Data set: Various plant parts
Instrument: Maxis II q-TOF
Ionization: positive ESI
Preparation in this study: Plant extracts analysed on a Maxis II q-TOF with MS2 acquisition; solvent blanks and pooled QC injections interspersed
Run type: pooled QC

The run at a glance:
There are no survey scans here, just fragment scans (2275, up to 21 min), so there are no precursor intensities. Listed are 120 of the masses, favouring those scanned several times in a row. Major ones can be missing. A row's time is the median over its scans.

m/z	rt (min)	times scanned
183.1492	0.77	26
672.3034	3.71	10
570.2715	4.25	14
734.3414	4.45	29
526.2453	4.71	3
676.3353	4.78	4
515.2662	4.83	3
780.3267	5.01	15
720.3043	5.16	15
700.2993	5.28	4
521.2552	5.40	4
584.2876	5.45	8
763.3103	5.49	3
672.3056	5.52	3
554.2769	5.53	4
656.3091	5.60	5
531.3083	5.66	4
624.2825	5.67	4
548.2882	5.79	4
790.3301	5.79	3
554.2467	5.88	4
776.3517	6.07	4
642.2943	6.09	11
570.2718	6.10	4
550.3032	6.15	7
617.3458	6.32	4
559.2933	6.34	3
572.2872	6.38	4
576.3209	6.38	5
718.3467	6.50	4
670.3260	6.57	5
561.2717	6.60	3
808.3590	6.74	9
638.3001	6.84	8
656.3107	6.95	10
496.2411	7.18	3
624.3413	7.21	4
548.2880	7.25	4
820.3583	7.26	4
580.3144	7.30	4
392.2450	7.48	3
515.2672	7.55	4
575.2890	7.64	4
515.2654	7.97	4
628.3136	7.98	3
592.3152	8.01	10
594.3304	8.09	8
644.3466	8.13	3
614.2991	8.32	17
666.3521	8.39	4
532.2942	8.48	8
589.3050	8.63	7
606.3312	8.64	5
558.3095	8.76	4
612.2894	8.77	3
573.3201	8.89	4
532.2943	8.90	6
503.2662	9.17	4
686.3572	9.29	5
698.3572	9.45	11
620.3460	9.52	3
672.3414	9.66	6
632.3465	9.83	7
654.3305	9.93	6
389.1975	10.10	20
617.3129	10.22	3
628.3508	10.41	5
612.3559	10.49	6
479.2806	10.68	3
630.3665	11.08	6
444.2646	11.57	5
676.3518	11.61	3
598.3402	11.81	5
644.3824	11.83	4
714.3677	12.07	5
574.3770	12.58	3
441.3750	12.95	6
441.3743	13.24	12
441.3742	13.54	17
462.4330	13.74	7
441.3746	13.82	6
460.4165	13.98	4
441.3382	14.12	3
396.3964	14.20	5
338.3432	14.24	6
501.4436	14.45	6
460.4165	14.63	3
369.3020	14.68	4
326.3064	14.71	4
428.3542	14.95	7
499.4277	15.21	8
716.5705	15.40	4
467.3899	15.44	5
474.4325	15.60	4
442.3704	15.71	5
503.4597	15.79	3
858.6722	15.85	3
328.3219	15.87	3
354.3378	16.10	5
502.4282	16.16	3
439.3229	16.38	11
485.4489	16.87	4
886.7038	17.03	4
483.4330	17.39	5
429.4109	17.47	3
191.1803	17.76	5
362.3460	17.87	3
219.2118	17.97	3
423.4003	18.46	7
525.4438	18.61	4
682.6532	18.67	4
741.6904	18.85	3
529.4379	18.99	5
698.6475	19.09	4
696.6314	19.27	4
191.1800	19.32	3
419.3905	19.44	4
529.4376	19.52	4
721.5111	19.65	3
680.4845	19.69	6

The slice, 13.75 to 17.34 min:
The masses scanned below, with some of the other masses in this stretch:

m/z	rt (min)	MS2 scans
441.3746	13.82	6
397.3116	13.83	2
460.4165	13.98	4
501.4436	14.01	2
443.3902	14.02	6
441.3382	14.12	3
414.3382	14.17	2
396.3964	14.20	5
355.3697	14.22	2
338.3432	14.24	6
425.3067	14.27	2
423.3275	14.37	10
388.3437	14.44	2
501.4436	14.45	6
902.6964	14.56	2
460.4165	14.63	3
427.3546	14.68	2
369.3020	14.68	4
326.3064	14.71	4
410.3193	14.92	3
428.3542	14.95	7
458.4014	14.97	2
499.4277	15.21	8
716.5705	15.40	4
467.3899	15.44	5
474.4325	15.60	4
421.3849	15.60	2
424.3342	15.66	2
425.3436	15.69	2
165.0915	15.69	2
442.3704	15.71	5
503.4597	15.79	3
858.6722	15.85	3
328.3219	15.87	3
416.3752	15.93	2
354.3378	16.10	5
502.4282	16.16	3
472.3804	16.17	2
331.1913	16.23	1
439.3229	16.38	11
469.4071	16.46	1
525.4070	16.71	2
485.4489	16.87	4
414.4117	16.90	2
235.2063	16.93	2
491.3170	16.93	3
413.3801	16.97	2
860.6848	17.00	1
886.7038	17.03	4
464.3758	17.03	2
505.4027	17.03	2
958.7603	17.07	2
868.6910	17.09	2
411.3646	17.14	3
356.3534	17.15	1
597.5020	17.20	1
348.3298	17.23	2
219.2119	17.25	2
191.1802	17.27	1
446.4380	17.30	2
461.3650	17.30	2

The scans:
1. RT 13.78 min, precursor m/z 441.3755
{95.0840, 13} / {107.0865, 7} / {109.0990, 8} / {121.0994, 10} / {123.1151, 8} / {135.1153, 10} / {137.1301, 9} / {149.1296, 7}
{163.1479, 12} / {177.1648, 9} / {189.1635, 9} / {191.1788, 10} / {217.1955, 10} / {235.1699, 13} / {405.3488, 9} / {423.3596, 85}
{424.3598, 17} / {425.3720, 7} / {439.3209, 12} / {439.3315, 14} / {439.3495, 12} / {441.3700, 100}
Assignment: Composition C30H49O2+; not identified further. (p = 0.97). Class: Prenol lipids.
Peaks:
- 441.3700 C30H49O2+ precursor
- 423.3596 C30H47O+ (H2O lost)
- 405.3488 C30H45+ (2 H2O lost)
- 235.1699 C15H23O2+
- 217.1955 C16H25+
- 191.1788 C14H23+
- 189.1635 C14H21+
- 177.1648 C13H21+
- 163.1479 C12H19+
- 135.1153 C10H15+
- 123.1151 C9H15+
- 121.0994 C9H13+
- 107.0865 C8H11+
- 95.0840 C7H11+

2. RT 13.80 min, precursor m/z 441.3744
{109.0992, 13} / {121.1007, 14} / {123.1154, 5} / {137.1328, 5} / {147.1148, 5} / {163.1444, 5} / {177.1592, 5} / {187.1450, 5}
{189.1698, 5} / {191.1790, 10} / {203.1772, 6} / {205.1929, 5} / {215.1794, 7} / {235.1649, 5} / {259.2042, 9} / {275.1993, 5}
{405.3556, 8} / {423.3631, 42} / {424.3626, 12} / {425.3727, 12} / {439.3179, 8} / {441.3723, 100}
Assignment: Composition C30H49O2+; not identified further. (p = 0.99). Class: Prenol lipids.
Peaks:
- 441.3723 C30H49O2+ precursor
- 423.3631 C30H47O+ (H2O lost)
- 405.3556 C30H45+ (2 H2O lost)
- 275.1993 C18H27O2+
- 259.2042 C18H27O+
- 215.1794 C16H23+
- 205.1929 C15H25+
- 203.1772 C15H23+
- 191.1790 C14H23+
- 147.1148 C11H15+
- 137.1328 C10H17+
- 123.1154 C9H15+
- 121.1007 C9H13+
- 109.0992 C8H13+

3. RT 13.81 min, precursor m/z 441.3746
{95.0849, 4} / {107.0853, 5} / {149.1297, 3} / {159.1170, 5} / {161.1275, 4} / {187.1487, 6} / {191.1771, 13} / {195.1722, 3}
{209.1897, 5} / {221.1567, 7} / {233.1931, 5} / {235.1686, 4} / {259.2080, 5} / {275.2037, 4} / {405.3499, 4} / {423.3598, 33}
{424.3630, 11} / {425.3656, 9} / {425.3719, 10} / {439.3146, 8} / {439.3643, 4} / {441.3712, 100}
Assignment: Composition C30H49O2+; not identified further. (p = 0.95).
Peaks:
- 441.3712 C30H49O2+ precursor
- 423.3598 C30H47O+ (H2O lost)
- 405.3499 C30H45+ (2 H2O lost)
- 259.2080 C18H27O+
- 235.1686 C15H23O2+
- 209.1897 C14H25O+
- 195.1722 C13H23O+
- 191.1771 C14H23+
- 187.1487 C14H19+
- 159.1170 C12H15+
- 107.0853 C8H11+
- 95.0849 C7H11+
Structure candidates for C30H48O2 [M+H]+, most likely first:
- 19% Betulinaldehyde, C=C(C)C1CCC2(C=O)CCC3(C)C(CCC4C5(C)CCC(O)C(C)(C)C5CCC43C)C12
- 81% none of these

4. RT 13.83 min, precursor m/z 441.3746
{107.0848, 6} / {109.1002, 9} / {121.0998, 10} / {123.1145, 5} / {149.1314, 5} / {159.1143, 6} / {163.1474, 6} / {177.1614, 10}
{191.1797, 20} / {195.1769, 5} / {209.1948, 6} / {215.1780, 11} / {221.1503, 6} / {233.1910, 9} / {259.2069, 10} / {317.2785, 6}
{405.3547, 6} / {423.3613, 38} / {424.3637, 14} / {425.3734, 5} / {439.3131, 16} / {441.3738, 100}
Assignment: Composition C30H49O2+; not identified further. (p = 1.00).
Peaks:
- 441.3738 C30H49O2+ precursor
- 423.3613 C30H47O+ (H2O lost)
- 405.3547 C30H45+ (2 H2O lost)
- 259.2069 C18H27O+
- 233.1910 C16H25O+
- 215.1780 C16H23+
- 191.1797 C14H23+
- 177.1614 C13H21+
- 163.1474 C12H19+
- 149.1314 C11H17+
- 121.0998 C9H13+
- 109.1002 C8H13+
- 107.0848 C8H11+

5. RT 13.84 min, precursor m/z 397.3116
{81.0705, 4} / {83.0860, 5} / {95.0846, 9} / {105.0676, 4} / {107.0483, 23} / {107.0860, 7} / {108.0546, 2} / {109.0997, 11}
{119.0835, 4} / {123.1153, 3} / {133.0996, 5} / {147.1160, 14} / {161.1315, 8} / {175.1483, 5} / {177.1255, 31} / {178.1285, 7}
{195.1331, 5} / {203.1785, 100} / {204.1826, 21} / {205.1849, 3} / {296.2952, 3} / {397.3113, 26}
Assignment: [M+H]+ of C27H40O2; probably delta-Tocotrienol, CC(C)=CCCC(C)=CCCC(C)=CCCC1(C)CCc2cc(O)cc(C)c2O1 or a near isomer. (p = 0.71). Class: Prenol lipids. A better scan would help confirm this.
Peaks:
- 397.3113 C27H41O2+ precursor
- 203.1785 C15H23+
- 177.1255 C12H17O+
- 175.1483 C13H19+
- 161.1315 C12H17+
- 147.1160 C11H15+
- 133.0996 C10H13+
- 119.0835 C9H11+
- 109.0997 C8H13+
- 107.0860 C8H11+
- 107.0483 C7H7O+
- 95.0846 C7H11+
- 83.0860 C6H11+
- 81.0705 C6H9+
Structure candidates for C27H40O2 [M+H]+, most likely first:
- 18% delta-Tocotrienol, CC(C)=CCCC(C)=CCCC(C)=CCCC1(C)CCc2cc(O)cc(C)c2O1
- 82% none of these

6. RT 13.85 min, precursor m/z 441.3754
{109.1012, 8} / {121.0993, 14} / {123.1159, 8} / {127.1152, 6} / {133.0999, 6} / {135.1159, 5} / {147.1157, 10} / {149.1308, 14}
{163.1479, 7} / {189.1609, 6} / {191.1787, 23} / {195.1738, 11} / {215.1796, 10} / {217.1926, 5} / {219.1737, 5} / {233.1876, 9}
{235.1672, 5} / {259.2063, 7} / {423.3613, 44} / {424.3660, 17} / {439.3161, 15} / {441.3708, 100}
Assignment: Composition C30H49O2+; not identified further. (p = 1.00).
Peaks:
- 441.3708 C30H49O2+ precursor
- 423.3613 C30H47O+ (H2O lost)
- 259.2063 C18H27O+
- 235.1672 C15H23O2+
- 233.1876 C16H25O+
- 219.1737 C15H23O+
- 217.1926 C16H25+
- 215.1796 C16H23+
- 195.1738 C13H23O+
- 191.1787 C14H23+
- 163.1479 C12H19+
- 149.1308 C11H17+
- 147.1157 C11H15+
- 135.1159 C10H15+
- 133.0999 C10H13+
- 123.1159 C9H15+
- 121.0993 C9H13+
- 109.1012 C8H13+

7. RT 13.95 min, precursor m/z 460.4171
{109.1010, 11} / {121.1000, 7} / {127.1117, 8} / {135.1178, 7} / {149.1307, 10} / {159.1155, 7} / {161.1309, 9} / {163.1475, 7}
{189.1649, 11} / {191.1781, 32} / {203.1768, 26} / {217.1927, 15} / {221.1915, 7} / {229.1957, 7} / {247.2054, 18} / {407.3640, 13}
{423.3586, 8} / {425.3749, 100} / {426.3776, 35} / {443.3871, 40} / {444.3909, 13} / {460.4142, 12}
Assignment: C30H54NO2+; most likely C30H50O2 as [M+NH4]+. No structure assigned. (p = 0.97).
Peaks:
- 460.4142 C30H54NO2+ precursor
- 443.3871 C30H51O2+ (NH3 lost)
- 425.3749 C30H49O+ (H2O + NH3 lost)
- 407.3640 C30H47+ (2 H2O + NH3 lost)
- 247.2054 C17H27O+
- 229.1957 C17H25+
- 221.1915 C15H25O+
- 217.1927 C16H25+
- 203.1768 C15H23+
- 191.1781 C14H23+
- 189.1649 C14H21+
- 163.1475 C12H19+
- 161.1309 C12H17+
- 159.1155 C12H15+
- 149.1307 C11H17+
- 135.1178 C10H15+
- 127.1117 C8H15O+
- 121.1000 C9H13+
- 109.1010 C8H13+

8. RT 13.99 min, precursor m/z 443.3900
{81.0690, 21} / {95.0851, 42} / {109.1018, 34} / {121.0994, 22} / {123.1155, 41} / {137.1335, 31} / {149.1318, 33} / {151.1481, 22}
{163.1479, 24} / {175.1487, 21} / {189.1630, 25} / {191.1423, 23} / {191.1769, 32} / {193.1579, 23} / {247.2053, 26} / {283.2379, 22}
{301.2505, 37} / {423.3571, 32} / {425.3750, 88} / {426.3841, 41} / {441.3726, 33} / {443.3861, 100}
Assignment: Elutes with scan 7, and together they fit one molecule, C30H50O2, as [M+NH4]+ there and [M+H]+ here. The ion is then C30H51O2+.
Peaks:
- 443.3861 C30H51O2+ precursor
- 425.3750 C30H49O+ (H2O lost)
- 301.2505 C21H33O+
- 247.2053 C17H27O+
- 193.1579 C13H21O+
- 191.1769 C14H23+
- 191.1423 C13H19O+
- 189.1630 C14H21+
- 175.1487 C13H19+
- 163.1479 C12H19+
- 151.1481 C11H19+
- 149.1318 C11H17+
- 137.1335 C10H17+
- 123.1155 C9H15+
- 121.0994 C9H13+
- 109.1018 C8H13+
- 95.0851 C7H11+
- 81.0690 C6H9+

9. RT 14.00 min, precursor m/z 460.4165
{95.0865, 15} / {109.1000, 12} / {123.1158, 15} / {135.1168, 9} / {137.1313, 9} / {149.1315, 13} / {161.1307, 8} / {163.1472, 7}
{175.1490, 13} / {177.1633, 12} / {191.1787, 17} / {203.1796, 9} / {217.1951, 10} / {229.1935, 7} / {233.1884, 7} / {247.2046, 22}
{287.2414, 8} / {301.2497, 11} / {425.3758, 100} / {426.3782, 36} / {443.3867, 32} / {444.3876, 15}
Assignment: C30H54NO2+; most likely C30H50O2 as [M+NH4]+. No structure assigned. (p = 0.95).
Peaks:
- 443.3867 C30H51O2+ (NH3 lost)
- 425.3758 C30H49O+ (H2O + NH3 lost)
- 301.2497 C21H33O+
- 247.2046 C17H27O+
- 233.1884 C16H25O+
- 229.1935 C17H25+
- 217.1951 C16H25+
- 203.1796 C15H23+
- 191.1787 C14H23+
- 177.1633 C13H21+
- 175.1490 C13H19+
- 163.1472 C12H19+
- 161.1307 C12H17+
- 149.1315 C11H17+
- 137.1313 C10H17+
- 135.1168 C10H15+
- 123.1158 C9H15+
- 109.1000 C8H13+
- 95.0865 C7H11+

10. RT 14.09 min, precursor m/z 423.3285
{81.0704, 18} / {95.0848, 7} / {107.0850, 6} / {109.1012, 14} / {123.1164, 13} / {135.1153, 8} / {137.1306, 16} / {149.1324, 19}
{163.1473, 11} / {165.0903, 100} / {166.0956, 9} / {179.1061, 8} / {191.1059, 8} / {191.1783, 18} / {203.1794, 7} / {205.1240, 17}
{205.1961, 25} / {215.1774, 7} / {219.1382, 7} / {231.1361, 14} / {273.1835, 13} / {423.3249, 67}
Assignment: Composition C29H43O2+; not identified further. (p = 0.95).
Peaks:
- 423.3249 C29H43O2+ precursor
- 273.1835 C18H25O2+
- 231.1361 C15H19O2+
- 219.1382 C14H19O2+
- 215.1774 C16H23+
- 205.1961 C15H25+
- 205.1240 C13H17O2+
- 203.1794 C15H23+
- 191.1783 C14H23+
- 191.1059 C12H15O2+
- 179.1061 C11H15O2+
- 165.0903 C10H13O2+
- 163.1473 C12H19+
- 149.1324 C11H17+
- 137.1306 C10H17+
- 135.1153 C10H15+
- 123.1164 C9H15+
- 109.1012 C8H13+
- 107.0850 C8H11+
- 95.0848 C7H11+
- 81.0704 C6H9+

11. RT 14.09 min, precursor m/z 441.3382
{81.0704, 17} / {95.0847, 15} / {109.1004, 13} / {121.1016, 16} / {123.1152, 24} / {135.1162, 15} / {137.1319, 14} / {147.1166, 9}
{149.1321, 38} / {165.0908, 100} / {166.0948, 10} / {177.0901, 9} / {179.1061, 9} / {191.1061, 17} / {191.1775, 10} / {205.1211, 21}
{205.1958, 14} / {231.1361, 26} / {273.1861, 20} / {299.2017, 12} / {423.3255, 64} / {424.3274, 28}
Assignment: C29H45O3+; most likely C29H44O3 as [M+H]+. No structure assigned. (p = 0.77). Class: Prenol lipids.
Peaks:
- 423.3255 C29H43O2+ (H2O lost)
- 299.2017 C20H27O2+
- 273.1861 C18H25O2+
- 231.1361 C15H19O2+
- 205.1958 C15H25+
- 205.1211 C13H17O2+
- 191.1775 C14H23+
- 191.1061 C12H15O2+
- 179.1061 C11H15O2+
- 177.0901 C11H13O2+
- 165.0908 C10H13O2+
- 149.1321 C11H17+
- 147.1166 C11H15+
- 137.1319 C10H17+
- 135.1162 C10H15+
- 123.1152 C9H15+
- 121.1016 C9H13+
- 109.1004 C8H13+
- 95.0847 C7H11+
- 81.0704 C6H9+
Structure candidates for C29H44O3 [M+H]+, most likely first:
- 18% Vatiquinone, CC(C)=CCCC(C)=CCCC(C)=CCCC(C)(O)CCC1=C(C)C(=O)C(C)=C(C)C1=O
- 6% 13'-hydroxy-alpha-tocotrienol, CC(=CCCC(C)=CCCC(C)=CCCC1(C)CCc2c(C)c(O)c(C)c(C)c2O1)CO
- 76% none of these

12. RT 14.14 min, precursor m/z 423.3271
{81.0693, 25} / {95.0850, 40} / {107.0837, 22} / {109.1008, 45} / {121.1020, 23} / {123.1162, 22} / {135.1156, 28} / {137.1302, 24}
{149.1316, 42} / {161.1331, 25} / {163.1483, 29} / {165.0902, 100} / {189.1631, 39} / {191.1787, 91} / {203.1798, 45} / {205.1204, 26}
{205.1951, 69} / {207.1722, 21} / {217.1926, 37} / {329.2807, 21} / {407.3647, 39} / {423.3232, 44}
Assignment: Composition C29H43O2+; not identified further. (p = 0.95).
Peaks:
- 423.3232 C29H43O2+ precursor
- 329.2807 C23H37O+ (C6H6O lost)
- 217.1926 C16H25+
- 207.1722 C14H23O+
- 205.1951 C15H25+
- 205.1204 C13H17O2+
- 203.1798 C15H23+
- 191.1787 C14H23+
- 189.1631 C14H21+
- 165.0902 C10H13O2+
- 163.1483 C12H19+
- 161.1331 C12H17+
- 149.1316 C11H17+
- 135.1156 C10H15+
- 123.1162 C9H15+
- 121.1020 C9H13+
- 109.1008 C8H13+
- 107.0837 C8H11+
- 95.0850 C7H11+
- 81.0693 C6H9+

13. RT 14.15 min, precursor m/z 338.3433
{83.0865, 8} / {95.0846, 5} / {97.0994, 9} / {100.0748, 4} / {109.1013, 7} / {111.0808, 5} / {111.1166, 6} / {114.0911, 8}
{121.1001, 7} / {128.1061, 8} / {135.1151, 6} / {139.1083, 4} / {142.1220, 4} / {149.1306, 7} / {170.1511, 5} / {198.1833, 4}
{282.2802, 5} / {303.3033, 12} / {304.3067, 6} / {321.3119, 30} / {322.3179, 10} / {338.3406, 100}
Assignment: Composition C22H44NO+; not identified further. (p = 1.00). Class: Fatty Acyls.
Peaks:
- 338.3406 C22H44NO+ precursor
- 321.3119 C22H41O+ (NH3 lost)
- 303.3033 C22H39+ (H2O + NH3 lost)
- 282.2802 C18H36NO+ (C4H8 lost)
- 198.1833 C12H24NO+
- 149.1306 C11H17+
- 142.1220 C8H16NO+
- 135.1151 C10H15+
- 128.1061 C7H14NO+
- 121.1001 C9H13+
- 114.0911 C6H12NO+
- 111.1166 C8H15+
- 111.0808 C7H11O+
- 109.1013 C8H13+
- 100.0748 C5H10NO+
- 97.0994 C7H13+
- 95.0846 C7H11+
- 83.0865 C6H11+

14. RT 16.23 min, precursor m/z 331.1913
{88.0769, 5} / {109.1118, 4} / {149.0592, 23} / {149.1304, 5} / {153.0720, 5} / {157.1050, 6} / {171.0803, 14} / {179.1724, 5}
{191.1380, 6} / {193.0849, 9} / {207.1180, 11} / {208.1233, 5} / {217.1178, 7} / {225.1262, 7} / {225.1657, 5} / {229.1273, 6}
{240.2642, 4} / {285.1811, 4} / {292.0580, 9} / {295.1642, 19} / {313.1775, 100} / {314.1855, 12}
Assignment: C20H27O4+; most likely C20H26O4 as [M+H]+. No structure assigned. (p = 0.80).
Peaks:
- 313.1775 C20H25O3+ (H2O lost)
- 285.1811 C19H25O2+ (CH2O2 lost)
- 225.1657 C17H21+
- 225.1262 C16H17O+
- 193.0849 C11H13O3+
- 171.0803 C12H11O+
- 149.1304 C11H17+
- 149.0592 C9H9O2+

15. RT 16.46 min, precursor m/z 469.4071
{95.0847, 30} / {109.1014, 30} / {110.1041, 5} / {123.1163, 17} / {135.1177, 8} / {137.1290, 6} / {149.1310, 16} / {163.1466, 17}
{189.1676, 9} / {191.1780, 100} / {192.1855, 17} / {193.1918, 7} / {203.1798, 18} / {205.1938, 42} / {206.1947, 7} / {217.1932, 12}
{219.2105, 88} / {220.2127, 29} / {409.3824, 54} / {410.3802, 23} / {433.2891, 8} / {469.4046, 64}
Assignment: Tentative composition C32H53O2+. A better scan would help confirm this. (p = 0.86).
Peaks:
- 469.4046 C32H53O2+ precursor
- 409.3824 C30H49+ (C2H4O2 lost)
- 219.2105 C16H27+
- 217.1932 C16H25+
- 205.1938 C15H25+
- 203.1798 C15H23+
- 191.1780 C14H23+
- 163.1466 C12H19+
- 149.1310 C11H17+
- 135.1177 C10H15+
- 123.1163 C9H15+
- 109.1014 C8H13+
- 95.0847 C7H11+
Structure candidates for C32H52O2 [M+H]+, most likely first:
- 8% beta-amyrin acetate, CC(=O)OC1CCC2(C)C(CCC3(C)C2CC=C2C4CC(C)(C)CCC4(C)CCC23C)C1(C)C
- 6% CC(=O)OC1CCC2(C)C(CCC3(C)C2CC=C2C4C(C)C(C)CCC4(C)CCC23C)C1(C)C
- 86% none of these

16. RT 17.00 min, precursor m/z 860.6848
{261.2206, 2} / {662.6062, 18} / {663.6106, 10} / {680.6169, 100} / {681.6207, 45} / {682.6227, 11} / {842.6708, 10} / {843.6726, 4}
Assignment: Mass differences fit H2O to 842.6708, C6H12O6 to 680.6169.

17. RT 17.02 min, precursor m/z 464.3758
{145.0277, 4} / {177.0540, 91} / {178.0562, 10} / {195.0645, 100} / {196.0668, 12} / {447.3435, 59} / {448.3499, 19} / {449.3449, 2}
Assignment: Tentatively octadecyl (E)-3-(4-hydroxy-3-methoxyphenyl)prop-2-enoate, CCCCCCCCCCCCCCCCCCOC(=O)C=Cc1ccc(O)c(OC)c1 or a related isomer (C28H46O4, [M+NH4]+). (p = 0.51). Class: Cinnamic acids and derivatives.
Peaks:
- 447.3435 C28H47O4+ (NH3 lost)
- 195.0645 C10H11O4+
- 177.0540 C10H9O3+
Structure candidates for C28H46O4 [M+NH4]+, most likely first:
- 23% octadecyl (E)-3-(4-hydroxy-3-methoxyphenyl)prop-2-enoate, CCCCCCCCCCCCCCCCCCOC(=O)C=Cc1ccc(O)c(OC)c1
- 8% COc1cc(C=CC(=O)OCCCCCCCCCCCCCCCC(C)C)ccc1O
- 69% none of these

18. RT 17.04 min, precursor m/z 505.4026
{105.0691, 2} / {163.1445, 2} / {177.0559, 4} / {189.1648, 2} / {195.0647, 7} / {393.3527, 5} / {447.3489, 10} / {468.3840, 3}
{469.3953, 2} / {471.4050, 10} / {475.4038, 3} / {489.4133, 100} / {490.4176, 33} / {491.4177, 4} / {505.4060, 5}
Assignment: Tentative composition C30H53N2O4+. This ion alone may not settle the call. Some main peaks are unassigned, so the spectrum may be mixed.

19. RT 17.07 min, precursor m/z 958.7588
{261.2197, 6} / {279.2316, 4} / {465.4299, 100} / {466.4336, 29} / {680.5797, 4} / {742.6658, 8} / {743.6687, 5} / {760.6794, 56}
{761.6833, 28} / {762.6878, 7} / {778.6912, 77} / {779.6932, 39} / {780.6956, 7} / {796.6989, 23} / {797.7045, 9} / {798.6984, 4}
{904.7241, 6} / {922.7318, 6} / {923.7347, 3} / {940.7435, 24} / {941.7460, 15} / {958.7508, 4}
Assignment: Mass differences fit H2O to 940.7435, C6H10O5 to 796.6989, C6H12O6 to 778.6912.

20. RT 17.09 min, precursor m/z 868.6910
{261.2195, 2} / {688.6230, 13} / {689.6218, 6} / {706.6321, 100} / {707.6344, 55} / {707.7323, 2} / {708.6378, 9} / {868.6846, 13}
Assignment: Mass differences fit C6H10O5 to 706.6321, C6H12O6 to 688.6230.

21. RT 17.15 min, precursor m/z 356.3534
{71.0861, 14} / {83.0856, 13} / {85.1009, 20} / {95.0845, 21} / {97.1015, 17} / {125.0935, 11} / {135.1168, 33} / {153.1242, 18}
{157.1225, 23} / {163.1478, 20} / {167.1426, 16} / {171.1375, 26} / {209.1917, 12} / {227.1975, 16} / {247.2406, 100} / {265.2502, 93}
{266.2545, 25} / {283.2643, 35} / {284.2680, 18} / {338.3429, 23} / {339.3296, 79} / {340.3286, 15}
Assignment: Composition C22H46NO2+; not identified further.

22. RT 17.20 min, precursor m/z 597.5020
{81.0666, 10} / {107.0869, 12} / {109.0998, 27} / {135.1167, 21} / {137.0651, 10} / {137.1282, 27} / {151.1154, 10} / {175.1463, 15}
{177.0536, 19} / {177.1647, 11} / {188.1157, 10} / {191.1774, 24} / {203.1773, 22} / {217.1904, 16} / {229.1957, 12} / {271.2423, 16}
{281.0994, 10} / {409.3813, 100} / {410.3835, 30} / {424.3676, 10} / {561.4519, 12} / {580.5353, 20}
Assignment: Small ions: 107.0869 C8H11+.

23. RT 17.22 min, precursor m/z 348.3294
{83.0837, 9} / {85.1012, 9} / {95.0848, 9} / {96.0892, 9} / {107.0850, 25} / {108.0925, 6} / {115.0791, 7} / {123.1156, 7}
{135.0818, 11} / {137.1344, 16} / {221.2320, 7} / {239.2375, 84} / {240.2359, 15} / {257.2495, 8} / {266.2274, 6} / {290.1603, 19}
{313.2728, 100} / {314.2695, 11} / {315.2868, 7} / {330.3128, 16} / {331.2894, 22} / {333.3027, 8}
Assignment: Small ions: 85.1012 C6H13+, 83.0837 C6H11+. Ranked ion formulas (unconfirmed): C23H42NO+, score 0.35.

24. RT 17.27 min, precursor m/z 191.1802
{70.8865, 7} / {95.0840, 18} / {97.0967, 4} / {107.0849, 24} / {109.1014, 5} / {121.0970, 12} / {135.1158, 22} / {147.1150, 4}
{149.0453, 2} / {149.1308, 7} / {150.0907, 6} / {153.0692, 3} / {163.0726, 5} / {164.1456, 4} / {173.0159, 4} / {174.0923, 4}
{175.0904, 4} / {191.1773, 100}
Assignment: Composition C14H23+; not identified further. A better scan would help confirm this. (p = 0.98).
Peaks:
- 191.1773 C14H23+ precursor
- 149.1308 C11H17+ (C3H6 lost)
- 147.1150 C11H15+ (C3H8 lost)
- 135.1158 C10H15+ (C4H8 lost)
- 109.1014 C8H13+ (C6H10 lost)
- 107.0849 C8H11+ (C6H12 lost)
- 95.0840 C7H11+ (C7H12 lost)

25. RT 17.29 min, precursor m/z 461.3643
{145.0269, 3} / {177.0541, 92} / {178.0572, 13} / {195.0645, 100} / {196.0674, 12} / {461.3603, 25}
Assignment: Tentatively nonadecyl (E)-3-(4-hydroxy-3-methoxyphenyl)prop-2-enoate, CCCCCCCCCCCCCCCCCCCOC(=O)C=Cc1ccc(O)c(OC)c1 or a related isomer (C29H48O4, [M+H]+). (p = 0.60). Class: Cinnamic acids and derivatives.
Peaks:
- 461.3603 C29H49O4+ precursor
- 195.0645 C10H11O4+
- 177.0541 C10H9O3+

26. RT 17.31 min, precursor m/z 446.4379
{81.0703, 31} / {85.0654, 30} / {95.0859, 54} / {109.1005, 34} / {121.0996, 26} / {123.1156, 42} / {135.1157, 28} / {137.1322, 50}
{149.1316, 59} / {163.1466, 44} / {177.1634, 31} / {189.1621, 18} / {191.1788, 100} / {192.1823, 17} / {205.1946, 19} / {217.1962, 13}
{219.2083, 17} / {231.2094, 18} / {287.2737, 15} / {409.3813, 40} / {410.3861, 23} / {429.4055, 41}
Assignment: C30H56NO+; most likely C30H52O as [M+NH4]+. No structure assigned. A better scan would help confirm this. (p = 0.73).
Peaks:
- 429.4055 C30H53O+ (NH3 lost)
- 287.2737 C21H35+
- 231.2094 C17H27+
- 219.2083 C16H27+
- 217.1962 C16H25+
- 205.1946 C15H25+
- 191.1788 C14H23+
- 189.1621 C14H21+
- 177.1634 C13H21+
- 163.1466 C12H19+
- 149.1316 C11H17+
- 137.1322 C10H17+
- 135.1157 C10H15+
- 123.1156 C9H15+
- 121.0996 C9H13+
- 109.1005 C8H13+
- 95.0859 C7H11+
- 85.0654 C5H9O+
- 81.0703 C6H9+

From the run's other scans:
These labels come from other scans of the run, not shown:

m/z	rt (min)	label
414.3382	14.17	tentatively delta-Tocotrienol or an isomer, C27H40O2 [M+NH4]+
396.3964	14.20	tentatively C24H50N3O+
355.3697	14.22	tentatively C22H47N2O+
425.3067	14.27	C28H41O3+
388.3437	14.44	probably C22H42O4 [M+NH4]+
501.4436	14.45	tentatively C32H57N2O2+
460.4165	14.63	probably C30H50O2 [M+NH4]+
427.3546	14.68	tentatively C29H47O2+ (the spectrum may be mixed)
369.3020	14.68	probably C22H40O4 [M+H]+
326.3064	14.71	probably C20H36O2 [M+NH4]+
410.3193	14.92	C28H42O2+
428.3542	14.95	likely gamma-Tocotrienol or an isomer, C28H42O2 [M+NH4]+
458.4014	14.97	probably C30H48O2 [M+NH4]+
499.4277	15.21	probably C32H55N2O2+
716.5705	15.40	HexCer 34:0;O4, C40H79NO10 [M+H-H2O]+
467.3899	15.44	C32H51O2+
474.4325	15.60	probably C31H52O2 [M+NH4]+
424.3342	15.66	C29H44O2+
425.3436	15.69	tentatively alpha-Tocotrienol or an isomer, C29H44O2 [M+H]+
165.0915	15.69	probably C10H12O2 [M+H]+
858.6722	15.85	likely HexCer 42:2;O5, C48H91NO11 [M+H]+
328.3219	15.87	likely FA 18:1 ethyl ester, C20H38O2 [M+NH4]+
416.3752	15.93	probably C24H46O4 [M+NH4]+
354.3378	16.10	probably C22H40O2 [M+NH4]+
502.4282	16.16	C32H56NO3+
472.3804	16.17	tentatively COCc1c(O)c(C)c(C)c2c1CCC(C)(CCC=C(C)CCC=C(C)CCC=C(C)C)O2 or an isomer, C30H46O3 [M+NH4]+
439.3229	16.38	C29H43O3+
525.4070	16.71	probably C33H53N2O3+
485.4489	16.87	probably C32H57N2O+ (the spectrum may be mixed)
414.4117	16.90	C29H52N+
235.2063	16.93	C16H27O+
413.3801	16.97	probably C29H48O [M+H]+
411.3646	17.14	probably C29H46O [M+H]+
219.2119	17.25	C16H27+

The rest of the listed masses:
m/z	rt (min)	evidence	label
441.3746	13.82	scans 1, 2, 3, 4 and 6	C30H49O2+
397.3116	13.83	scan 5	likely delta-Tocotrienol or an isomer, C27H40O2 [M+H]+
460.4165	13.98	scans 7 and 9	probably C30H50O2 [M+NH4]+
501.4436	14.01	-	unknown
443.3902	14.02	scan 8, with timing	probably [M+H]+ of the molecule that gives 460.4165 (C30H50O2)
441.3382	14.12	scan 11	probably C29H44O3 [M+H]+
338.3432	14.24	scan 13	C22H44NO+
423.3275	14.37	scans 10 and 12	C29H43O2+
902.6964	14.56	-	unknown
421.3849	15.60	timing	probably [M+H-2H2O]+ of the molecule that gives 474.4325 (C31H52O2)
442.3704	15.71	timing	probably [M+NH4]+ of the molecule that gives 425.3436 (tentatively alpha-Tocotrienol or an isomer)
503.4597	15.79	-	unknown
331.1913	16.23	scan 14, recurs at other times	probably C20H26O4 [M+H]+ (perhaps background, or a peak's tail)
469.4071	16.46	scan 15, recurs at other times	tentatively C32H53O2+ (perhaps background, or a peak's tail)
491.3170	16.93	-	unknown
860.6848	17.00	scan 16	unknown
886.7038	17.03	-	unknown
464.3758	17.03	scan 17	tentatively octadecyl (E)-3-(4-hydroxy-3-methoxyphenyl)prop-2-enoate or an isomer, C28H46O4 [M+NH4]+
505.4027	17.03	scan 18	tentatively C30H53N2O4+ (the spectrum may be mixed)
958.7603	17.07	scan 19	unknown
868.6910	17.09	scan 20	unknown
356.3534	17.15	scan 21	probably C22H46NO2+
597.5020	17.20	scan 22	unknown
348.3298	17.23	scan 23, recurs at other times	unknown (perhaps background, or a peak's tail)
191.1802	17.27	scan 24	probably C14H23+
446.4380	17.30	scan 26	probably C30H52O [M+NH4]+
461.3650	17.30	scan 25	tentatively nonadecyl (E)-3-(4-hydroxy-3-methoxyphenyl)prop-2-enoate or an isomer, C29H48O4 [M+H]+

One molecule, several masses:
- At 13.98 min, 2 masses probably come from one molecule, C30H50O2: 460.4165 [M+NH4]+ and 443.3902 [M+H]+.
- At 15.60 min, 2 masses probably come from one molecule, C31H52O2: 474.4325 [M+NH4]+ and 421.3849 [M+H-2H2O]+.
- At 15.69 min, 2 masses probably come from one molecule, tentatively alpha-Tocotrienol or an isomer (C29H44O2): 425.3436 [M+H]+ and 442.3704 [M+NH4]+.